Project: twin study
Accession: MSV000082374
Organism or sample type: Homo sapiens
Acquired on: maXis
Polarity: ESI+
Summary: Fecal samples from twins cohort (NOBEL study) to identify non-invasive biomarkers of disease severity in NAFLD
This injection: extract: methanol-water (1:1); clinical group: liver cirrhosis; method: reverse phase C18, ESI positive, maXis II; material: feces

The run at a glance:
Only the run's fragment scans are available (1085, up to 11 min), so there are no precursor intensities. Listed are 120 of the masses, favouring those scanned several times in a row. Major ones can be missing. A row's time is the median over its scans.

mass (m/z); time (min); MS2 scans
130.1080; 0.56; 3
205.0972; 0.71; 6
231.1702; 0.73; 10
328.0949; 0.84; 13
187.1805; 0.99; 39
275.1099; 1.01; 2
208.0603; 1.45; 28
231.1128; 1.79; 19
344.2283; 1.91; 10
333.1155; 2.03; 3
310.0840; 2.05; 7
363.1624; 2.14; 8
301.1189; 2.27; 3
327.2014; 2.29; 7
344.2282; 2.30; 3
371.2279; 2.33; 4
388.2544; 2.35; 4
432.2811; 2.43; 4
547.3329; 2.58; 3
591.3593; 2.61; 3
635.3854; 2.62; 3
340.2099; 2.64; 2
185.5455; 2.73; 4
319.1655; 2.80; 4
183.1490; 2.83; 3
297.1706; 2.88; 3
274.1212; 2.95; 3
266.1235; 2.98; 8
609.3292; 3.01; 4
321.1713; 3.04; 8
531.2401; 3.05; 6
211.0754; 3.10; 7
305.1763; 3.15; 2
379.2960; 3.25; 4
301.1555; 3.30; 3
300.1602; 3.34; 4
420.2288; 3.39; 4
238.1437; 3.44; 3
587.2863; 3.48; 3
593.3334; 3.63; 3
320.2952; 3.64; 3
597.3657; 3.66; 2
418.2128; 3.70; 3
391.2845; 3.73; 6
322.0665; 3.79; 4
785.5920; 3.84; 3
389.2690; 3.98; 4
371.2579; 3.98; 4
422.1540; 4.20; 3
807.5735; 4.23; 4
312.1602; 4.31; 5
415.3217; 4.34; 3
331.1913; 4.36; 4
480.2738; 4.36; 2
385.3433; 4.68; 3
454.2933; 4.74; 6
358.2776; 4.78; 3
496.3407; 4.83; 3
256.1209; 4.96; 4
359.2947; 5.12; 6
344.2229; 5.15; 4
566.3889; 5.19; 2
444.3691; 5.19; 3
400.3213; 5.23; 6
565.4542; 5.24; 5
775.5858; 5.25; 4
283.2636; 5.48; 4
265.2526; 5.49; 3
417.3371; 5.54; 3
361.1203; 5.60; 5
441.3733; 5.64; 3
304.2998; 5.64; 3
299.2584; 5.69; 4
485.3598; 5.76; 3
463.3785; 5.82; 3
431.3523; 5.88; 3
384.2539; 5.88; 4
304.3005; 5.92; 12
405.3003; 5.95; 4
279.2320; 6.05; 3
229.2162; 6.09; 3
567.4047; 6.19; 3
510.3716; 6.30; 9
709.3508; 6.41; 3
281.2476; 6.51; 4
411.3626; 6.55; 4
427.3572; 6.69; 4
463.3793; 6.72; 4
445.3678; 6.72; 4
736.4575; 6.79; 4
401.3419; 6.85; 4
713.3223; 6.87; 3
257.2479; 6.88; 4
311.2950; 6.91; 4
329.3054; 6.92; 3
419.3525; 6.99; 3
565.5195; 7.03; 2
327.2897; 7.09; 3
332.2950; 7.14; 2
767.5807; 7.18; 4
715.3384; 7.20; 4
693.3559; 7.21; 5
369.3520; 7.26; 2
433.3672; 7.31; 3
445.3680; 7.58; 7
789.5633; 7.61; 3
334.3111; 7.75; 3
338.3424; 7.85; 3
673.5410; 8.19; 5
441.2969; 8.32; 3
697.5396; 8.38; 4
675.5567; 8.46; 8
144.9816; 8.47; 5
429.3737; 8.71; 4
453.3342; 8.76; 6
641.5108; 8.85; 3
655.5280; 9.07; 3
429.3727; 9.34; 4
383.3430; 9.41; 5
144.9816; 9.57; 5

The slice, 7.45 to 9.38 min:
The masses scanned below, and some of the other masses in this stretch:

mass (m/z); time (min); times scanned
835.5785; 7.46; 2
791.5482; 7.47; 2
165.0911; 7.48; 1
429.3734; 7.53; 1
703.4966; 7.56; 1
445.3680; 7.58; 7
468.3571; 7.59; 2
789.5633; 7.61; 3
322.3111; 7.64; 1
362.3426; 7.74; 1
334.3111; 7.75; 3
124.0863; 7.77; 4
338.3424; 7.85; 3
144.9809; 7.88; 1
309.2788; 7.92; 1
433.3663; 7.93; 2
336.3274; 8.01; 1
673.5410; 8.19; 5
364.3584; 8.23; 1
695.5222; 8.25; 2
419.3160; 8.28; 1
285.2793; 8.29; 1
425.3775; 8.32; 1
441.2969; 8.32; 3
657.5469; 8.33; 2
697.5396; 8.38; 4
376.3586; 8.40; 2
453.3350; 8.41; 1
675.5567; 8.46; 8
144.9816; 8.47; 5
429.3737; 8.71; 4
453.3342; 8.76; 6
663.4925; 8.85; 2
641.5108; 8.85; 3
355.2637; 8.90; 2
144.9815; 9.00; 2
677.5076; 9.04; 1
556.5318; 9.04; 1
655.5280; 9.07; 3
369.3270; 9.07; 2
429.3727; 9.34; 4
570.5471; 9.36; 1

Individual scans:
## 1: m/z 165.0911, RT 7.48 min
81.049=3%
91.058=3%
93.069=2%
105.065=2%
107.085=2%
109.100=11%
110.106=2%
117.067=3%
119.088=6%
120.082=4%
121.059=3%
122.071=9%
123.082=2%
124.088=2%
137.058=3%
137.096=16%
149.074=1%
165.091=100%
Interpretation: Losses from the precursor: CO to 137.096. Fragments with one fitting formula: 137.096 C9H13O+, 107.085 C8H11+, 93.069 C7H9+. Formula: undetermined. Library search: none.

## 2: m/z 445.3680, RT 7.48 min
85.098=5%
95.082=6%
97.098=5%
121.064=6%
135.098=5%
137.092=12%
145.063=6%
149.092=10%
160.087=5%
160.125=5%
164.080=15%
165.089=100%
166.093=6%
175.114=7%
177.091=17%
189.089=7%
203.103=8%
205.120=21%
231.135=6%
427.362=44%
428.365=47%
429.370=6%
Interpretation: Composition C29H49O3+; not identified further. A better scan would help confirm this. Estimated probability 0.96.
Peaks:
121.064 C8H9O+
145.063 C10H9O+
165.089 C10H13O2+
428.365 C29H48O2+•

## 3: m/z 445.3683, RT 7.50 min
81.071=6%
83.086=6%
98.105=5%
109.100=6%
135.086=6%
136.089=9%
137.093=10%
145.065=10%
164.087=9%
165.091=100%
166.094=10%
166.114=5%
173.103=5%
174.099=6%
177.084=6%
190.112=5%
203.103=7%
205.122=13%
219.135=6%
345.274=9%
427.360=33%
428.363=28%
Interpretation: Ion C29H49O3+, likely [M+H]+ of C29H48O3; structure open.

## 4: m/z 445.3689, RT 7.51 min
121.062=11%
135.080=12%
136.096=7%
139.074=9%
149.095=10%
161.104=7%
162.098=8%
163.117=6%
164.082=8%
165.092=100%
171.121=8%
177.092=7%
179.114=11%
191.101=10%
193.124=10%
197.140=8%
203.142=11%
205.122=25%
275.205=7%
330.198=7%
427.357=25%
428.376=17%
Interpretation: Ion formula probably C29H49O3+.

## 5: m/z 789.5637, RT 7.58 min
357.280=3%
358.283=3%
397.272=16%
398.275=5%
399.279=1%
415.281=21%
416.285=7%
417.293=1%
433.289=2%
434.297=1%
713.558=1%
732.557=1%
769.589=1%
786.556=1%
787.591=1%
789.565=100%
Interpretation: Likely CC(CCC(=O)O)C1CCC2C3C(O)CC4CC(OC(=O)CCC(C)C5CCC6C7CCC8CC(O)CCC8(C)C7CC(O)C56C)CCC4(C)C3CCC12C or a close isomer (C48H78O7, [M+Na]+). Estimated probability 0.81.
Peaks:
397.272 C26H37O3+
417.293 C24H42NaO4+
433.289 C24H42NaO5+
789.565 precursor
Possible structures for C48H78O7 [M+Na]+ (probability):
CC(CCC(=O)O)C1CCC2C3C(O)CC4CC(OC(=O)CCC(C)C5CCC6C7CCC8CC(O)CCC8(C)C7CC(O)C56C)CCC4(C)C3CCC12C 0.17
CC(CCC(=O)OC1CCC2(C)C(CCC3C2CC(O)C2(C)C(C(C)CCC(=O)O)CCC32)C1)C1CCC2C3CCC4CC(O)CCC4(C)C3CC(O)C12C 0.10
CC(CCC(=O)OC1CCC2(C)C(C1)CC(O)C1C2CCC2(C)C(C(C)CCC(=O)O)CCC12)C1CCC2C3C(O)CC4CC(O)CCC4(C)C3CCC12C 0.07
CC(CCC(=O)OC1CC2CC(O)CCC2(C)C2CCC3(C)C(C(C)CCC(=O)O)CCC3C12)C1CCC2C3C(O)CC4CC(O)CCC4(C)C3CCC12C 0.04
CC(CCC(=O)OC1CCC2(C)C(CCC3C2CC(O)C2(C)C(C(C)CCC(=O)O)CCC32)C1)C1CCC2C3C(O)CC4CC(O)CCC4(C)C3CCC12C 0.03
something else 0.59

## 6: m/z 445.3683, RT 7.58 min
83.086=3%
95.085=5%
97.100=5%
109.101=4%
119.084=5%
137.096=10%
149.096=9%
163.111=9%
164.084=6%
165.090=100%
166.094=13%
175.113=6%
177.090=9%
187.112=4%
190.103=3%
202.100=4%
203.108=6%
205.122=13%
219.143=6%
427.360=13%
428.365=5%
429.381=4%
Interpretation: Ion formula probably C29H49O3+. Estimated probability 0.72.
Peaks:
95.085 C7H11+
97.100 C7H13+
119.084 C9H11+
137.096 C9H13O+
149.096 C10H13O+
163.111 C11H15O+
165.090 C10H13O2+
177.090 C11H13O2+
Possible structures for C29H48O3 [M+H]+ (probability):
Cc1c(C)c2c(c(C)c1O)CC(=O)C(C)(CCCC(C)CCCC(C)CCCC(C)C)O2 0.07
Cc1c(C)c2c(c(C)c1O)CCC(C)(CCCC(C)CCCC(C)CCCC1(C)CO1)O2 (in silico) 0.06
Cc1c(C)c2c(c(C)c1O)CCC(C)(CCCC(C)CCCC(C)CCCC(C)C=O)O2 (in silico) 0.05
something else 0.82

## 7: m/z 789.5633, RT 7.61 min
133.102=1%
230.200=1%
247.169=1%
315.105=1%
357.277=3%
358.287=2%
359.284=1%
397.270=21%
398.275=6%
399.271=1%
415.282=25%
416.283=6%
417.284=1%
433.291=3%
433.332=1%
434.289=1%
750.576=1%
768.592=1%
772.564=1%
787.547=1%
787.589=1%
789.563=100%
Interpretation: Likely CC(CCC(=O)O)C1CCC2C3C(O)CC4CC(OC(=O)CCC(C)C5CCC6C7CCC8CC(O)CCC8(C)C7CC(O)C56C)CCC4(C)C3CCC12C or a close isomer (C48H78O7, [M+Na]+). Estimated probability 0.82.
Peaks:
357.277 C24H37O2+
789.563 precursor
Possible structures for C48H78O7 [M+Na]+ (probability):
CC(CCC(=O)O)C1CCC2C3C(O)CC4CC(OC(=O)CCC(C)C5CCC6C7CCC8CC(O)CCC8(C)C7CC(O)C56C)CCC4(C)C3CCC12C 0.18
CC(CCC(=O)OC1CCC2(C)C(CCC3C2CC(O)C2(C)C(C(C)CCC(=O)O)CCC32)C1)C1CCC2C3CCC4CC(O)CCC4(C)C3CC(O)C12C 0.10
CC(CCC(=O)OC1CCC2(C)C(C1)CC(O)C1C2CCC2(C)C(C(C)CCC(=O)O)CCC12)C1CCC2C3C(O)CC4CC(O)CCC4(C)C3CCC12C 0.07
CC(CCC(=O)OC1CC2CC(O)CCC2(C)C2CCC3(C)C(C(C)CCC(=O)O)CCC3C12)C1CCC2C3C(O)CC4CC(O)CCC4(C)C3CCC12C 0.04
CC(CCC(=O)OC1CCC2(C)C(CCC3C2CC(O)C2(C)C(C(C)CCC(=O)O)CCC32)C1)C1CCC2C3C(O)CC4CC(O)CCC4(C)C3CCC12C 0.03
something else 0.58

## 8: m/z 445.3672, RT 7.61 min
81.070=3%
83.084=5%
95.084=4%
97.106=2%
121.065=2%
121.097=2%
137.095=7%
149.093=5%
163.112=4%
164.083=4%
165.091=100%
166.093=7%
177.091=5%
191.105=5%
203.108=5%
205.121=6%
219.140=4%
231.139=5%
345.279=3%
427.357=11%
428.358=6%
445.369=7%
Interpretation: Ion C29H49O3+, likely [M+H]+ of C29H48O3; structure open. Estimated probability 0.71.
Peaks:
137.095 C9H13O+
165.091 C10H13O2+
177.091 C11H13O2+
191.105 C12H15O2+
205.121 C13H17O2+
427.357 C29H47O2+
445.369 precursor
Possible structures for C29H48O3 [M+H]+ (probability):
Cc1c(C)c2c(c(C)c1O)CC(=O)C(C)(CCCC(C)CCCC(C)CCCC(C)C)O2 0.09
Cc1c(C)c2c(c(C)c1O)CCC(C)(CCCC(C)CCCC(C)CCCC1(C)CO1)O2 (in silico) 0.07
Cc1c(C)c2c(c(C)c1O)CCC(C)(CCCC(C)CCCC(C)CCC1OC1(C)C)O2 (in silico) 0.03
something else 0.81

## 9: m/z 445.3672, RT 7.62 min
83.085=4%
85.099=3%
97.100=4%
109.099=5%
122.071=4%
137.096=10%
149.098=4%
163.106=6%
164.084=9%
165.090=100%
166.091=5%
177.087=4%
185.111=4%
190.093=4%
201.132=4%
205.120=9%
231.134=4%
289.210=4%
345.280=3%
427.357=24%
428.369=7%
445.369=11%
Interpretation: Ion C29H49O3+, likely [M+H]+ of C29H48O3; structure open. A better scan would help confirm this. Estimated probability 0.73.
Peaks:
137.096 C9H13O+
165.090 C10H13O2+
205.120 C13H17O2+
427.357 C29H47O2+
445.369 precursor

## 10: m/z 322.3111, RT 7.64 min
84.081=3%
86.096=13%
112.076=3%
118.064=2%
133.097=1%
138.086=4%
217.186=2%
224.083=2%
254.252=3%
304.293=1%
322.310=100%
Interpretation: A weak lead: FA 16:1 amide of piperidine, C21H39NO, [M+H]+. Estimated probability 0.59.
Peaks:
84.081 C5H10N+
86.096 C5H12N+
112.076 C6H10NO+
322.310 precursor

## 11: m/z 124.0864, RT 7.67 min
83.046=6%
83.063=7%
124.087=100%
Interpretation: Composition C6H10N3+; not identified further. A better scan would help confirm this.

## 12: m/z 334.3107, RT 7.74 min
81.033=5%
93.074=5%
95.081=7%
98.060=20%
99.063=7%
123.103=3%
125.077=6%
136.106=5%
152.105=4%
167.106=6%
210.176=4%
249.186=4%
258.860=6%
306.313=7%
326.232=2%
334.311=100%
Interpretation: Losses from the precursor: CO to 306.313. Fragments with one fitting formula: 98.060 C5H8NO+, 81.033 C5H5O+. Formula: undetermined. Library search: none.

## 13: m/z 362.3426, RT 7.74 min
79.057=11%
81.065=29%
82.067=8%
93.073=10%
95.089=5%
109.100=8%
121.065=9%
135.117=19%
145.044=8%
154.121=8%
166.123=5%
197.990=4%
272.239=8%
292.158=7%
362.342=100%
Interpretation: Ion formula probably C24H44NO+. A better scan would help confirm this.

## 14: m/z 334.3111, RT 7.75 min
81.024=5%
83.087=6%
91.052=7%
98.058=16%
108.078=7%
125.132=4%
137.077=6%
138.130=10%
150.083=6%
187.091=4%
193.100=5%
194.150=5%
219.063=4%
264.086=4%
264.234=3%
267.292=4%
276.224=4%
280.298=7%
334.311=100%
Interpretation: Ion formula probably C22H40NO+. A better scan would help confirm this.

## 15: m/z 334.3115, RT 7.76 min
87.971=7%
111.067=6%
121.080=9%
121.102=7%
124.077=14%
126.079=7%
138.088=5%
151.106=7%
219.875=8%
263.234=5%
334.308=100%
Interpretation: Ion formula probably C22H40NO+. A better scan would help confirm this.

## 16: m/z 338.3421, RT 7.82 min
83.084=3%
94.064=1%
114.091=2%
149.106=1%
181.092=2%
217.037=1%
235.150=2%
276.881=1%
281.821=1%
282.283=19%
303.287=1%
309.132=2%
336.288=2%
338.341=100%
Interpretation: Composition C22H44NO+; not identified further. A better scan would help confirm this.

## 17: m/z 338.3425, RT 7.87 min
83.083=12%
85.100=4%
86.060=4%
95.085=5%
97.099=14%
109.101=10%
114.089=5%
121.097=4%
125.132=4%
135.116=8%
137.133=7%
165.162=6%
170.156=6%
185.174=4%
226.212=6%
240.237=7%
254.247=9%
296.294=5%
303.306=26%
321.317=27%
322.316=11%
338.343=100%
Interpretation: Losses from the precursor: C3H6 to 296.294. Fragments with one fitting formula: 135.116 C10H15+, 125.132 C9H17+, 109.101 C8H13+, 95.085 C7H11+, 86.060 C4H8NO+. Formula: undetermined. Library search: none.

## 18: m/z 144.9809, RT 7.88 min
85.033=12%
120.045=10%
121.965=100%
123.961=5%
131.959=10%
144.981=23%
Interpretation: Reads as inorganic or metal-containing ion. Estimated probability 0.65.

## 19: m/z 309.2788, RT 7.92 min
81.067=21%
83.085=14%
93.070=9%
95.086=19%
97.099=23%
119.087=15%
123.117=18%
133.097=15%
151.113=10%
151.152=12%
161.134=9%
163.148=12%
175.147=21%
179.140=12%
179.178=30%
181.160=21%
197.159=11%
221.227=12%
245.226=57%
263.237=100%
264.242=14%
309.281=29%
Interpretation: Composition C20H37O2+; not identified further.

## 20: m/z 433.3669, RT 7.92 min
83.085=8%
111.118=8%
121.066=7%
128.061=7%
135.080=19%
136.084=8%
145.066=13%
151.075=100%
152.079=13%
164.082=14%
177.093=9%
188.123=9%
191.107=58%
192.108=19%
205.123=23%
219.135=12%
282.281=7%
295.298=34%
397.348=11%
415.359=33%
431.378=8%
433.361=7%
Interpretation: Composition C28H49O3+; not identified further.

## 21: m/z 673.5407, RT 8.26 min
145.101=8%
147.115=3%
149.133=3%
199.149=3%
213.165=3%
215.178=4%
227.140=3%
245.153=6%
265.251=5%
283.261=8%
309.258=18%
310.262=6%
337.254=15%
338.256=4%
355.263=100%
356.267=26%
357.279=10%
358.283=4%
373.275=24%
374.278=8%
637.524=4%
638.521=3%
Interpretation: Ion C42H73O6+, likely [M+H]+ of C42H72O6; structure open.

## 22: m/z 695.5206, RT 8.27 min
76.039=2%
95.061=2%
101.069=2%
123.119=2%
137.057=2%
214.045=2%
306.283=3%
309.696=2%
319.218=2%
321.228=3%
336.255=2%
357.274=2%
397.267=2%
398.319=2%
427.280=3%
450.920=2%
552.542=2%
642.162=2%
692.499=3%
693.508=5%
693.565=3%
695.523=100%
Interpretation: Appears at about the same time as scan 21, and together they fit one molecule, C42H72O6, as [M+H]+ there and [M+Na]+ here. So this ion is probably C42H72NaO6+.

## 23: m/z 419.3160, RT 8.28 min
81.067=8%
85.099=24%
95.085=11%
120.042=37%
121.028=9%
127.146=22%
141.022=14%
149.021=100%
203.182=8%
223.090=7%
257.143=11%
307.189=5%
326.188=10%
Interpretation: Ion C26H43O4+, likely [M+H]+ of C26H42O4; structure open. Much of the strong signal is not assigned to this ion.

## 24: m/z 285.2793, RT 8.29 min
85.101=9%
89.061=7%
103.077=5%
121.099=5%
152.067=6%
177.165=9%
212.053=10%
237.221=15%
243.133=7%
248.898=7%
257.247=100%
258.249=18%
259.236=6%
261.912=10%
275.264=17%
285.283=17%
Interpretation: Ion C18H37O2+, likely [M+H]+ of C18H36O2; structure open. Estimated probability 0.89. Likely class: Fatty Acyls. A better scan would help confirm this.
Peaks:
85.101 C6H13+
237.221 C16H29O+
257.247 C16H33O2+
Possible structures for C18H36O2 [M+H]+ (probability):
ethyl hexadecanoate, CCCCCCCCCCCCCCCC(=O)OCC 0.27
stearic acid, CCCCCCCCCCCCCCCCCC(=O)O 0.06
ethyl 2,2-dimethyl-3-pentylnonanoate, CCCCCCC(CCCCC)C(C)(C)C(=O)OCC 0.05
something else 0.62

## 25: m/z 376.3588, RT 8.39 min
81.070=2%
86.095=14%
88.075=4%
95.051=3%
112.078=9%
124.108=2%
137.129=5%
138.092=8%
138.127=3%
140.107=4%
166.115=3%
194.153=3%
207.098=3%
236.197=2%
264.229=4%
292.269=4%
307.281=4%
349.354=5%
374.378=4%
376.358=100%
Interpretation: Fragments with one fitting formula: 138.127 C9H16N+, 88.075 C4H10NO+, 81.070 C6H9+. Formula: undetermined. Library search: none.

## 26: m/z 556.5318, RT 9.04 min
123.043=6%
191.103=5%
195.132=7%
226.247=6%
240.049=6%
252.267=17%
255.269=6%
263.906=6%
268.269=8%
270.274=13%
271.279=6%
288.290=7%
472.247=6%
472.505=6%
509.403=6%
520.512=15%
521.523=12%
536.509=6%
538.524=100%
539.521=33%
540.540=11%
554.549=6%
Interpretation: Ion formula probably C34H70NO4+.

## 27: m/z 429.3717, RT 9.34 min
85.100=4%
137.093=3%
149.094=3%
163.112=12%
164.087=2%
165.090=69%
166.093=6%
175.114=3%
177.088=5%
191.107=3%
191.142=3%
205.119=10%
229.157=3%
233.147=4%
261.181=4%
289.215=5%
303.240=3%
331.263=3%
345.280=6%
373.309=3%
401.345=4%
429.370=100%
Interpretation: Composition C29H49O2+; not identified further. A better scan would help confirm this. Estimated probability 0.97.
Peaks:
149.094 C10H13O+
165.090 C10H13O2+
191.142 C13H19O+
289.215 C19H29O2+
331.263 C22H35O2+
373.309 C25H41O2+
429.370 precursor

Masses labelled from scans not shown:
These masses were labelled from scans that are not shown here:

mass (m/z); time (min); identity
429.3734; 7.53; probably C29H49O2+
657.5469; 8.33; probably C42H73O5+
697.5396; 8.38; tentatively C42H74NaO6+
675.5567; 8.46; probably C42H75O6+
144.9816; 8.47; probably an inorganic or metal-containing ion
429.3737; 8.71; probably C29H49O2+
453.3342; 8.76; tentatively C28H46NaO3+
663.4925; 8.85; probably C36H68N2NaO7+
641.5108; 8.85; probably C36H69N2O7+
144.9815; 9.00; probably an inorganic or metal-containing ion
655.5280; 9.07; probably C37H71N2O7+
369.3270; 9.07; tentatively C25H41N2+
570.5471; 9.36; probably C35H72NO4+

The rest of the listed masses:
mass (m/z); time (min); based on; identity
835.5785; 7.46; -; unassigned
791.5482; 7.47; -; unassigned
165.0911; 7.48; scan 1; unassigned
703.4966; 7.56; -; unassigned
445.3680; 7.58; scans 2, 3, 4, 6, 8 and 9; probably C29H48O3 [M+H]+
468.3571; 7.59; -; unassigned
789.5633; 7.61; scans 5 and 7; likely CC(CCC(=O)O)C1CCC2C3C(O)CC4CC(OC(=O)CCC(C)C5CCC6C7CCC8CC(O)CCC8(C)C7CC(O)C56C)CCC4(C)C3CCC12C or an isomer, C48H78O7 [M+Na]+
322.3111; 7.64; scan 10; tentatively FA 16:1 amide of piperidine, C21H39NO [M+H]+
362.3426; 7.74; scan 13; tentatively C24H44NO+
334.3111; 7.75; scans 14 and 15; tentatively C22H40NO+
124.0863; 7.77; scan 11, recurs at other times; probably C6H10N3+ (perhaps background, or a peak's tail)
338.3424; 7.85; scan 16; probably C22H44NO+
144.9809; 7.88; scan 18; probably an inorganic or metal-containing ion
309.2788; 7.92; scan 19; probably C20H37O2+
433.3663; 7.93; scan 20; probably C28H49O3+
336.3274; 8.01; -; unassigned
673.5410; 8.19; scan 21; probably C42H72O6 [M+H]+
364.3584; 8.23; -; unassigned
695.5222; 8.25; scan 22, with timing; probably [M+Na]+ of the molecule that gives 673.5410 (C42H72O6)
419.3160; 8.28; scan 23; probably C26H42O4 [M+H]+ (the spectrum may be mixed)
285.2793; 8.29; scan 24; probably C18H36O2 [M+H]+
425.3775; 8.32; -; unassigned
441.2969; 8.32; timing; probably [M+Na]+ of the molecule that gives 419.3160 (C26H42O4)
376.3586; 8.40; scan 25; unassigned
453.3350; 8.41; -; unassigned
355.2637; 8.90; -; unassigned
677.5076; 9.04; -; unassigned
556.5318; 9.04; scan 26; tentatively C34H70NO4+
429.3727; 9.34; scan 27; probably C29H49O2+

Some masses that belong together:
- At 8.19 min, 2 masses probably come from one molecule, C42H72O6: 673.5410 [M+H]+ and 695.5222 [M+Na]+.
- At 8.28 min, 2 masses probably come from one molecule, C26H42O4: 419.3160 [M+H]+ and 441.2969 [M+Na]+.